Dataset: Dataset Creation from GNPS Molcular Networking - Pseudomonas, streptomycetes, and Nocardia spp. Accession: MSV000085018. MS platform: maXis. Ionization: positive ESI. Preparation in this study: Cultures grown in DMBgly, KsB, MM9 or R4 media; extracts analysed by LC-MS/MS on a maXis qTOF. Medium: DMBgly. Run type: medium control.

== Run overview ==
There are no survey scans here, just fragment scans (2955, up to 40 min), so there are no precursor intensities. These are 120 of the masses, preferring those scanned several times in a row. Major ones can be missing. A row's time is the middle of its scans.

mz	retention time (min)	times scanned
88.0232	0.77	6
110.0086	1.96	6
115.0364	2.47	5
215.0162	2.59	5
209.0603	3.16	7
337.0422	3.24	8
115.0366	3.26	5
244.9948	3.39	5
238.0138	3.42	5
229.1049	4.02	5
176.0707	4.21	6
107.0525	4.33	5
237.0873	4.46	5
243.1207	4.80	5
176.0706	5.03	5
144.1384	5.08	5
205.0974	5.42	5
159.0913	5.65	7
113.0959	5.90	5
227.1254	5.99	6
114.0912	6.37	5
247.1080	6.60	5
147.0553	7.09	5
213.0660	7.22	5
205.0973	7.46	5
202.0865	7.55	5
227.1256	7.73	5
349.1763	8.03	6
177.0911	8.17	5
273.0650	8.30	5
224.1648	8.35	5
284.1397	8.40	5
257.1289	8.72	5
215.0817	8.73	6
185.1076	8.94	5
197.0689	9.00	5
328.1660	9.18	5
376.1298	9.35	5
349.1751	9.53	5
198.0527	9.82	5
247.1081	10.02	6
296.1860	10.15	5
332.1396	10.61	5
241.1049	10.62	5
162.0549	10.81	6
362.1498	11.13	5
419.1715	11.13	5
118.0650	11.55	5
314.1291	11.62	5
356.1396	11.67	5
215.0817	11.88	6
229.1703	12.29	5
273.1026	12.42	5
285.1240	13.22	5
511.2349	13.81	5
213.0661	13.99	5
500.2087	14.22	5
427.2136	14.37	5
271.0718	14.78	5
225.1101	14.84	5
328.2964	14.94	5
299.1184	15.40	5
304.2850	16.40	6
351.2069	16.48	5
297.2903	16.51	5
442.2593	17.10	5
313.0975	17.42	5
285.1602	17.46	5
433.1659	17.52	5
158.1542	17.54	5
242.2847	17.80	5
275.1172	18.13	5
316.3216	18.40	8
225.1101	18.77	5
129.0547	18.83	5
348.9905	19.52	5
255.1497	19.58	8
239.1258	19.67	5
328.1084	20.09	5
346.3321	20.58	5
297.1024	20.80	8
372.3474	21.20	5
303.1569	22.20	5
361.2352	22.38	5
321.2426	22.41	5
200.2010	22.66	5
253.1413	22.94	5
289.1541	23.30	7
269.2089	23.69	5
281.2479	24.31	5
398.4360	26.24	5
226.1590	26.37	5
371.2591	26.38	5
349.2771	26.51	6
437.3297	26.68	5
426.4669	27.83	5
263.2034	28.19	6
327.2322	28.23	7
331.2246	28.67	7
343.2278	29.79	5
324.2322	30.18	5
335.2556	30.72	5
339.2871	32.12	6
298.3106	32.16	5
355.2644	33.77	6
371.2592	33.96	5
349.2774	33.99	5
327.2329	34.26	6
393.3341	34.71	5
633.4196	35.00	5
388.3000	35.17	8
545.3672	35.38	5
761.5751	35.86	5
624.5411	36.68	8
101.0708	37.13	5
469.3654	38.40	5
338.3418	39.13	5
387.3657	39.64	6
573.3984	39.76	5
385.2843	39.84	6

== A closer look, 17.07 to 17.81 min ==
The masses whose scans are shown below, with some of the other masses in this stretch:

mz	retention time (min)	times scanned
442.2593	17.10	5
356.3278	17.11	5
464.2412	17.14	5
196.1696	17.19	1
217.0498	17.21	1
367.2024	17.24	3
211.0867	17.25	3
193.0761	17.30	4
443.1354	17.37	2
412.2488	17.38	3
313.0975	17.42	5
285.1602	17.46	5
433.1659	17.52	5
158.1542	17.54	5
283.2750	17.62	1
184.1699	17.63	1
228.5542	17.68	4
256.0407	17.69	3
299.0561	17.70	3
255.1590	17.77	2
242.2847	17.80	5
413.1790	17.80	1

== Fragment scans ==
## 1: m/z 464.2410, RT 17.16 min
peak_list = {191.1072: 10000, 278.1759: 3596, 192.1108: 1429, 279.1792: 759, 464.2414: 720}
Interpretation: C26H35NNaO5+; most likely C26H35NO5 as [M+Na]+. No structure assigned. Another ion of the same compound would help confirm this.
Peak formulas, by exact mass:
  191.1072 C12H15O2+
  278.1759 C16H24NO3+
  464.2414 C26H35NNaO5+ precursor

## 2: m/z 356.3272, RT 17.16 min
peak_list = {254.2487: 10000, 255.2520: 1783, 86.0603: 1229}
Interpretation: C20H42N3O2+; most likely C20H41N3O2 as [M+H]+. No structure assigned.
Peak formulas, by exact mass:
  86.0603 C4H8NO+
  254.2487 C16H32NO+

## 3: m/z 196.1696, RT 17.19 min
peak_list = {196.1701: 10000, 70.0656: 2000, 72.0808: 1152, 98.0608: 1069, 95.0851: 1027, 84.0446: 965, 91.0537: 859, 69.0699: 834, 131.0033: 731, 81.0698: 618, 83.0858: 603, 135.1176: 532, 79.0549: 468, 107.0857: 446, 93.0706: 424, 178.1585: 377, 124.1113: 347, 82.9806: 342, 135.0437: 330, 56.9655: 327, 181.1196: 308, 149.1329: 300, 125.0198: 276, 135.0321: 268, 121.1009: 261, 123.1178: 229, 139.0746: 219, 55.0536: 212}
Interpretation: Ion formula C12H22NO+; adduct and structure open.
Peak formulas, by exact mass:
  55.0536 C4H7+
  69.0699 C5H9+
  70.0656 C4H8N+
  72.0808 C4H10N+
  79.0549 C6H7+
  81.0698 C6H9+
  83.0858 C6H11+
  84.0446 C4H6NO+
  91.0537 C7H7+
  93.0706 C7H9+
  95.0851 C7H11+
  98.0608 C5H8NO+
  107.0857 C8H11+
  121.1009 C9H13+
  123.1178 C9H15+
  135.1176 C10H15+
  149.1329 C11H17+
  178.1585 C12H20N+
  196.1701 C12H22NO+ precursor

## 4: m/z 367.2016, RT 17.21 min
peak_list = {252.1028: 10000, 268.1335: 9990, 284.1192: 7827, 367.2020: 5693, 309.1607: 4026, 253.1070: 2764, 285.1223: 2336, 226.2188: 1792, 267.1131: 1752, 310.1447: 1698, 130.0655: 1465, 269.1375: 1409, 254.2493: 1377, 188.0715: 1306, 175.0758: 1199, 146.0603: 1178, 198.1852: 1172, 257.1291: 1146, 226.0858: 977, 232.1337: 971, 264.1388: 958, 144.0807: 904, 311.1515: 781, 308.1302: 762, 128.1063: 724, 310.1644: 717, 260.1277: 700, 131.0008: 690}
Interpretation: C22H27N2O3+; most likely C22H26N2O3 as [M+H]+. No structure assigned.
Peak formulas, by exact mass:
  130.0655 C9H8N+
  144.0807 C10H10N+
  146.0603 C9H8NO+
  175.0758 C11H11O2+
  188.0715 C11H10NO2+
  226.0858 C14H12NO2+
  232.1337 C14H18NO2+
  252.1028 C16H14NO2+
  257.1291 C15H17N2O2+
  260.1277 C15H18NO3+
  264.1388 C18H18NO+
  267.1131 C16H15N2O2+
  268.1335 C17H18NO2+
  284.1192 C21H16O+•
  308.1302 C19H18NO3+
  309.1607 C19H21N2O2+
  310.1447 C19H20NO3+
  367.2020 C22H27N2O3+ precursor

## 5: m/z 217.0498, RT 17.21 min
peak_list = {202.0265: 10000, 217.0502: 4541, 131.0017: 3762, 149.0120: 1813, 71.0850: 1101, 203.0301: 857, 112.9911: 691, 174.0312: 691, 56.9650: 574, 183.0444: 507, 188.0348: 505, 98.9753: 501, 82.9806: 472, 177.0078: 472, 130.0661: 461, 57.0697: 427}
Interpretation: Ion formula C12H9O4+; adduct and structure open.
Peak formulas, by exact mass:
  202.0265 C11H6O4+•
  217.0502 C12H9O4+ precursor
Chance of each structure for C12H8O4 [M+H]+:
  Bergapten, COc1c2ccoc2cc2oc(=O)ccc12: 0.26
  methoxsalen, COc1c2occc2cc2ccc(=O)oc12: 0.07
  Isobergaptene, COc1cc2occc2c2oc(=O)ccc12: 0.04
  4-methoxyfuro[2,3-g]isochromen-5-one, COc1c2ccoc2cc2ccoc(=O)c12: 0.03
  none of these: 0.60

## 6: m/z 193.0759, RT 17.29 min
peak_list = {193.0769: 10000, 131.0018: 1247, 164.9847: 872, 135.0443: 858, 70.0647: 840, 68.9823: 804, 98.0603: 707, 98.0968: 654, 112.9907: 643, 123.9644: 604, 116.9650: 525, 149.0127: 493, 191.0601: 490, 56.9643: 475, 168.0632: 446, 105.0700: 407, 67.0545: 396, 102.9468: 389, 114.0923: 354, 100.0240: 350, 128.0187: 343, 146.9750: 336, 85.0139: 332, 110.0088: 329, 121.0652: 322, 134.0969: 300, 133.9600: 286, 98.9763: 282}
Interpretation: Fragments with one fitting formula: 114.0923 C6H12NO+, 98.0968 C6H12N+, 98.0603 C5H8NO+, 70.0647 C4H8N+, 67.0545 C5H7+. Commonly read as 70.0647 (proline immonium), though other structures fit.

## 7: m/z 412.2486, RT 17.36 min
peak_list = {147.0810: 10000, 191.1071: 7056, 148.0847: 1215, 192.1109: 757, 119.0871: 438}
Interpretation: Ion formula probably C25H34NO4+.
Peak formulas, by exact mass:
  147.0810 C10H11O+
  191.1071 C12H15O2+

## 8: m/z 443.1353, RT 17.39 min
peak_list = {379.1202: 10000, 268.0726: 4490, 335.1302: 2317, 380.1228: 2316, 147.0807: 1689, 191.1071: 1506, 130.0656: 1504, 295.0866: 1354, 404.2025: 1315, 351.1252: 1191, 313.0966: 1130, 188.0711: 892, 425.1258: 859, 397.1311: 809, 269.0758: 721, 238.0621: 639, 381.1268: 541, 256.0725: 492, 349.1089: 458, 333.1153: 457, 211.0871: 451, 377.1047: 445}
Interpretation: C24H19N4O5+; most likely C24H18N4O5 as [M+H]+. No structure assigned.
Peak formulas, by exact mass:
  130.0656 C9H8N+
  147.0807 C10H11O+
  188.0711 C11H10NO2+
  211.0871 C13H11N2O+
  238.0621 C13H8N3O2+
  256.0725 C13H10N3O3+
  268.0726 C14H10N3O3+
  295.0866 C20H11N2O+
  313.0966 C20H13N2O2+
  333.1153 C22H13N4+
  335.1302 C22H15N4+
  351.1252 C22H15N4O+
  377.1047 C23H13N4O2+
  379.1202 C23H15N4O2+
  397.1311 C23H17N4O3+
  425.1258 C24H17N4O4+

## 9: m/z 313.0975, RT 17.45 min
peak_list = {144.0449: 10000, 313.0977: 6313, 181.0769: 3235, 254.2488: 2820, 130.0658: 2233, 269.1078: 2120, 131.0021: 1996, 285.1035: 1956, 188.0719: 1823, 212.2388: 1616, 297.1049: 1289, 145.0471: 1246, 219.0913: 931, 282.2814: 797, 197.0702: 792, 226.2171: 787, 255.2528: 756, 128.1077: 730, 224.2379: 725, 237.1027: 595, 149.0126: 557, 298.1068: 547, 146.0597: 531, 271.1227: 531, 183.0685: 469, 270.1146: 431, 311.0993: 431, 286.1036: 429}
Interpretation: Losses from the precursor: CO to 285.1035, CO2 to 269.1078. Fragments with one fitting formula: 130.0658 C9H8N+, 128.1077 C7H14NO+. Commonly read as 130.0658 (indole methylene), though other structures fit.

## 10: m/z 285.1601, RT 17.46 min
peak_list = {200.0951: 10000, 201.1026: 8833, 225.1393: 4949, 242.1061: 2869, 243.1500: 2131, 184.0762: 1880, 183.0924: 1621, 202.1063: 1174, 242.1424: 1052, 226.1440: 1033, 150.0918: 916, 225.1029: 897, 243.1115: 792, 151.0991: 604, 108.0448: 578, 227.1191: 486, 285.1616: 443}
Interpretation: C17H21N2O2+; most likely C17H20N2O2 as [M+H]+. No structure assigned.
Peak formulas, by exact mass:
  108.0448 C6H6NO+
  150.0918 C9H12NO+
  183.0924 C12H11N2+
  184.0762 C12H10NO+
  200.0951 C12H12N2O+•
  201.1026 C12H13N2O+
  225.1029 C14H13N2O+
  225.1393 C15H17N2+
  227.1191 C14H15N2O+
  242.1061 C14H14N2O2+•
  242.1424 C15H18N2O+•
  243.1500 C15H19N2O+
  285.1616 C17H21N2O2+ precursor

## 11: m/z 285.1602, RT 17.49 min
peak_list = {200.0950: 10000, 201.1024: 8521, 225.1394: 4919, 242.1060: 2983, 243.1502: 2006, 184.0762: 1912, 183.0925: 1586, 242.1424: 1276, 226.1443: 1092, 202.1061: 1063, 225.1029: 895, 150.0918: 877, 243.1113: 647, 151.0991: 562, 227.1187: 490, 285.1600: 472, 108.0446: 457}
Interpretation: C17H21N2O2+; most likely C17H20N2O2 as [M+H]+. No structure assigned.
Peak formulas, by exact mass:
  108.0446 C6H6NO+
  150.0918 C9H12NO+
  183.0925 C12H11N2+
  184.0762 C12H10NO+
  200.0950 C12H12N2O+•
  201.1024 C12H13N2O+
  225.1029 C14H13N2O+
  225.1394 C15H17N2+
  227.1187 C14H15N2O+
  242.1060 C14H14N2O2+•
  242.1424 C15H18N2O+•
  243.1502 C15H19N2O+
  285.1600 C17H21N2O2+ precursor

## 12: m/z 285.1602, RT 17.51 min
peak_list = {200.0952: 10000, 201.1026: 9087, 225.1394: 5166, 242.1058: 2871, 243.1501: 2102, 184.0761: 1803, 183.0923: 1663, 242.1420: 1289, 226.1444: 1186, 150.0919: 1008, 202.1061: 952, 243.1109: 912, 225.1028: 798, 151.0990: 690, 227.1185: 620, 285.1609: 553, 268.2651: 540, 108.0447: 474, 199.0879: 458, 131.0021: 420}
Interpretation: C17H21N2O2+; most likely C17H20N2O2 as [M+H]+. No structure assigned.
Peak formulas, by exact mass:
  108.0447 C6H6NO+
  150.0919 C9H12NO+
  183.0923 C12H11N2+
  184.0761 C12H10NO+
  199.0879 C12H11N2O+
  200.0952 C12H12N2O+•
  201.1026 C12H13N2O+
  225.1028 C14H13N2O+
  225.1394 C15H17N2+
  227.1185 C14H15N2O+
  242.1058 C14H14N2O2+•
  242.1420 C15H18N2O+•
  243.1501 C15H19N2O+
  285.1609 C17H21N2O2+ precursor

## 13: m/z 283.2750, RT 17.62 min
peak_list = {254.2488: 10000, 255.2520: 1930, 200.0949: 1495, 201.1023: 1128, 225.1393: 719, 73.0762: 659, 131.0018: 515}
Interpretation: C17H35N2O+; most likely C17H34N2O as [M+H]+. No structure assigned.
Peak formulas, by exact mass:
  73.0762 C3H9N2+
  254.2488 C16H32NO+

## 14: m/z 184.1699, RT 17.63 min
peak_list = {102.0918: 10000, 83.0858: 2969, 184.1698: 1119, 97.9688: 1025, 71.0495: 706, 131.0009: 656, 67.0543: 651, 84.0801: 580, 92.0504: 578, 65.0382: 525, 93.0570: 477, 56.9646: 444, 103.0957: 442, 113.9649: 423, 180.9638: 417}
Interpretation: Ion formula probably C11H22NO+. This spectrum alone may not be enough to confirm it.
Peak formulas, by exact mass:
  65.0382 C5H5+
  67.0543 C5H7+
  71.0495 C4H7O+
  83.0858 C6H11+
  84.0801 C5H10N+
  102.0918 C5H12NO+
  184.1698 C11H22NO+ precursor

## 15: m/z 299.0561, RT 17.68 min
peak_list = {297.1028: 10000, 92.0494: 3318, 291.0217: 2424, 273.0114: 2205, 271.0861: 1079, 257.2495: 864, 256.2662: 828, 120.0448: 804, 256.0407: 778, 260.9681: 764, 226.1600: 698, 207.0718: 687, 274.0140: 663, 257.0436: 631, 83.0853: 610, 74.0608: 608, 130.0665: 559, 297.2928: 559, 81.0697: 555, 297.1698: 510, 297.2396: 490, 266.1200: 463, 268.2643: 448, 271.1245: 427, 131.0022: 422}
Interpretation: Fragments with one fitting formula: 92.0494 C6H6N+, 83.0853 C6H11+, 81.0697 C6H9+, 74.0608 C3H8NO+.

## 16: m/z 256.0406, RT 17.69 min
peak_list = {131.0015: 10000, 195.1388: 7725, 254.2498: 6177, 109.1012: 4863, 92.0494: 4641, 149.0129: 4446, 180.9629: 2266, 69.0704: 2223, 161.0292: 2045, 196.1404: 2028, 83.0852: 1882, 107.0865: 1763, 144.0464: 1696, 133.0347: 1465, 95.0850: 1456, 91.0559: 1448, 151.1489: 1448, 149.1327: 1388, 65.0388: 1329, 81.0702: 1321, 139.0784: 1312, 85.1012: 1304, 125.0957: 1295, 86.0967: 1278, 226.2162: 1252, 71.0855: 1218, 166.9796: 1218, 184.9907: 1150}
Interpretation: Fragments with one fitting formula: 92.0494 C6H6N+, 81.0702 C6H9+, 69.0704 C5H9+, 65.0388 C5H5+.

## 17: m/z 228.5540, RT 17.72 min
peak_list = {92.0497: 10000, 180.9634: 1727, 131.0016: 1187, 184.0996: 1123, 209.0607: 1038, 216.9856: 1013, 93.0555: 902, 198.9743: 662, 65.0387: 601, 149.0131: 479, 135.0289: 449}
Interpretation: No annotation.

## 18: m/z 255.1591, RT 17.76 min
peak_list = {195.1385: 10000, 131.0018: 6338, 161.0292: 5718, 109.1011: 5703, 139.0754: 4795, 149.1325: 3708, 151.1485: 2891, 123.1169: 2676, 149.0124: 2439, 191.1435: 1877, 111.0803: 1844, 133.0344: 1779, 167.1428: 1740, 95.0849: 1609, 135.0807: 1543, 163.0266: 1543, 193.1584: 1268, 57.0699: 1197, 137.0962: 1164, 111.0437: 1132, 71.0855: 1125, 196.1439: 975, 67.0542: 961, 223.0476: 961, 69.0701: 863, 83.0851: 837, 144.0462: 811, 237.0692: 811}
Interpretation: Ion formula C14H23O4+; adduct and structure open.
Peak formulas, by exact mass:
  57.0699 C4H9+
  67.0542 C5H7+
  69.0701 C5H9+
  71.0855 C5H11+
  83.0851 C6H11+
  95.0849 C7H11+
  109.1011 C8H13+
  111.0437 C6H7O2+
  111.0803 C7H11O+
  123.1169 C9H15+
  135.0807 C9H11O+
  137.0962 C9H13O+
  139.0754 C8H11O2+
  149.1325 C11H17+
  151.1485 C11H19+
  167.1428 C11H19O+
  191.1435 C13H19O+
  193.1584 C13H21O+
  195.1385 C12H19O2+

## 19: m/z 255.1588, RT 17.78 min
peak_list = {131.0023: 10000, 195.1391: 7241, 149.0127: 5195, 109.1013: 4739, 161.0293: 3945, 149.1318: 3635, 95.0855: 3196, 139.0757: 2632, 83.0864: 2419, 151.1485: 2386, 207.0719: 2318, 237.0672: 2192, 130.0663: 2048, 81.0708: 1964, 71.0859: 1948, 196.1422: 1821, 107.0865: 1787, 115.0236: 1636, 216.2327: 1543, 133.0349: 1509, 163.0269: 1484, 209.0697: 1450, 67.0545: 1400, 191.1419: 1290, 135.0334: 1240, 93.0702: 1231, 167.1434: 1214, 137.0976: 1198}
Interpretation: Ion formula probably C14H23O4+.

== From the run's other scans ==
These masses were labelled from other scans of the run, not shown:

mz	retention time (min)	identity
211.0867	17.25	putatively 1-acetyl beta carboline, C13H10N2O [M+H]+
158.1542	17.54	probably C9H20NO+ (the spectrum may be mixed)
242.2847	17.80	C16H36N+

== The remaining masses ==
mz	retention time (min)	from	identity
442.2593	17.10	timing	probably [M+H]+ of the molecule that gives 464.2412 (C26H35NO5)
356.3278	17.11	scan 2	probably C20H41N3O2 [M+H]+
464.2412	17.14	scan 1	probably C26H35NO5 [M+Na]+
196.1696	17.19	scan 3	C12H22NO+
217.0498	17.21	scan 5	C12H9O4+
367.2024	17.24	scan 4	probably C22H26N2O3 [M+H]+
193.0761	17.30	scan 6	unassigned
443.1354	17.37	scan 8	probably C24H18N4O5 [M+H]+
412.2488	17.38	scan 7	tentatively C25H34NO4+
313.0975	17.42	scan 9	unassigned
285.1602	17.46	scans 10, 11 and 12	probably C17H20N2O2 [M+H]+
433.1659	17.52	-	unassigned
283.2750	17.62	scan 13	probably C17H34N2O [M+H]+
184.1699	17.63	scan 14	tentatively C11H22NO+
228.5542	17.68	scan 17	unassigned
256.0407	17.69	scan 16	unassigned
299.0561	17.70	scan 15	unassigned
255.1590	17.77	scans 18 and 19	C14H23O4+
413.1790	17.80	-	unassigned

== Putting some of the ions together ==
- At 17.14 min, 2 masses probably come from one molecule, C26H35NO5: 464.2412 [M+Na]+ and 442.2593 [M+H]+.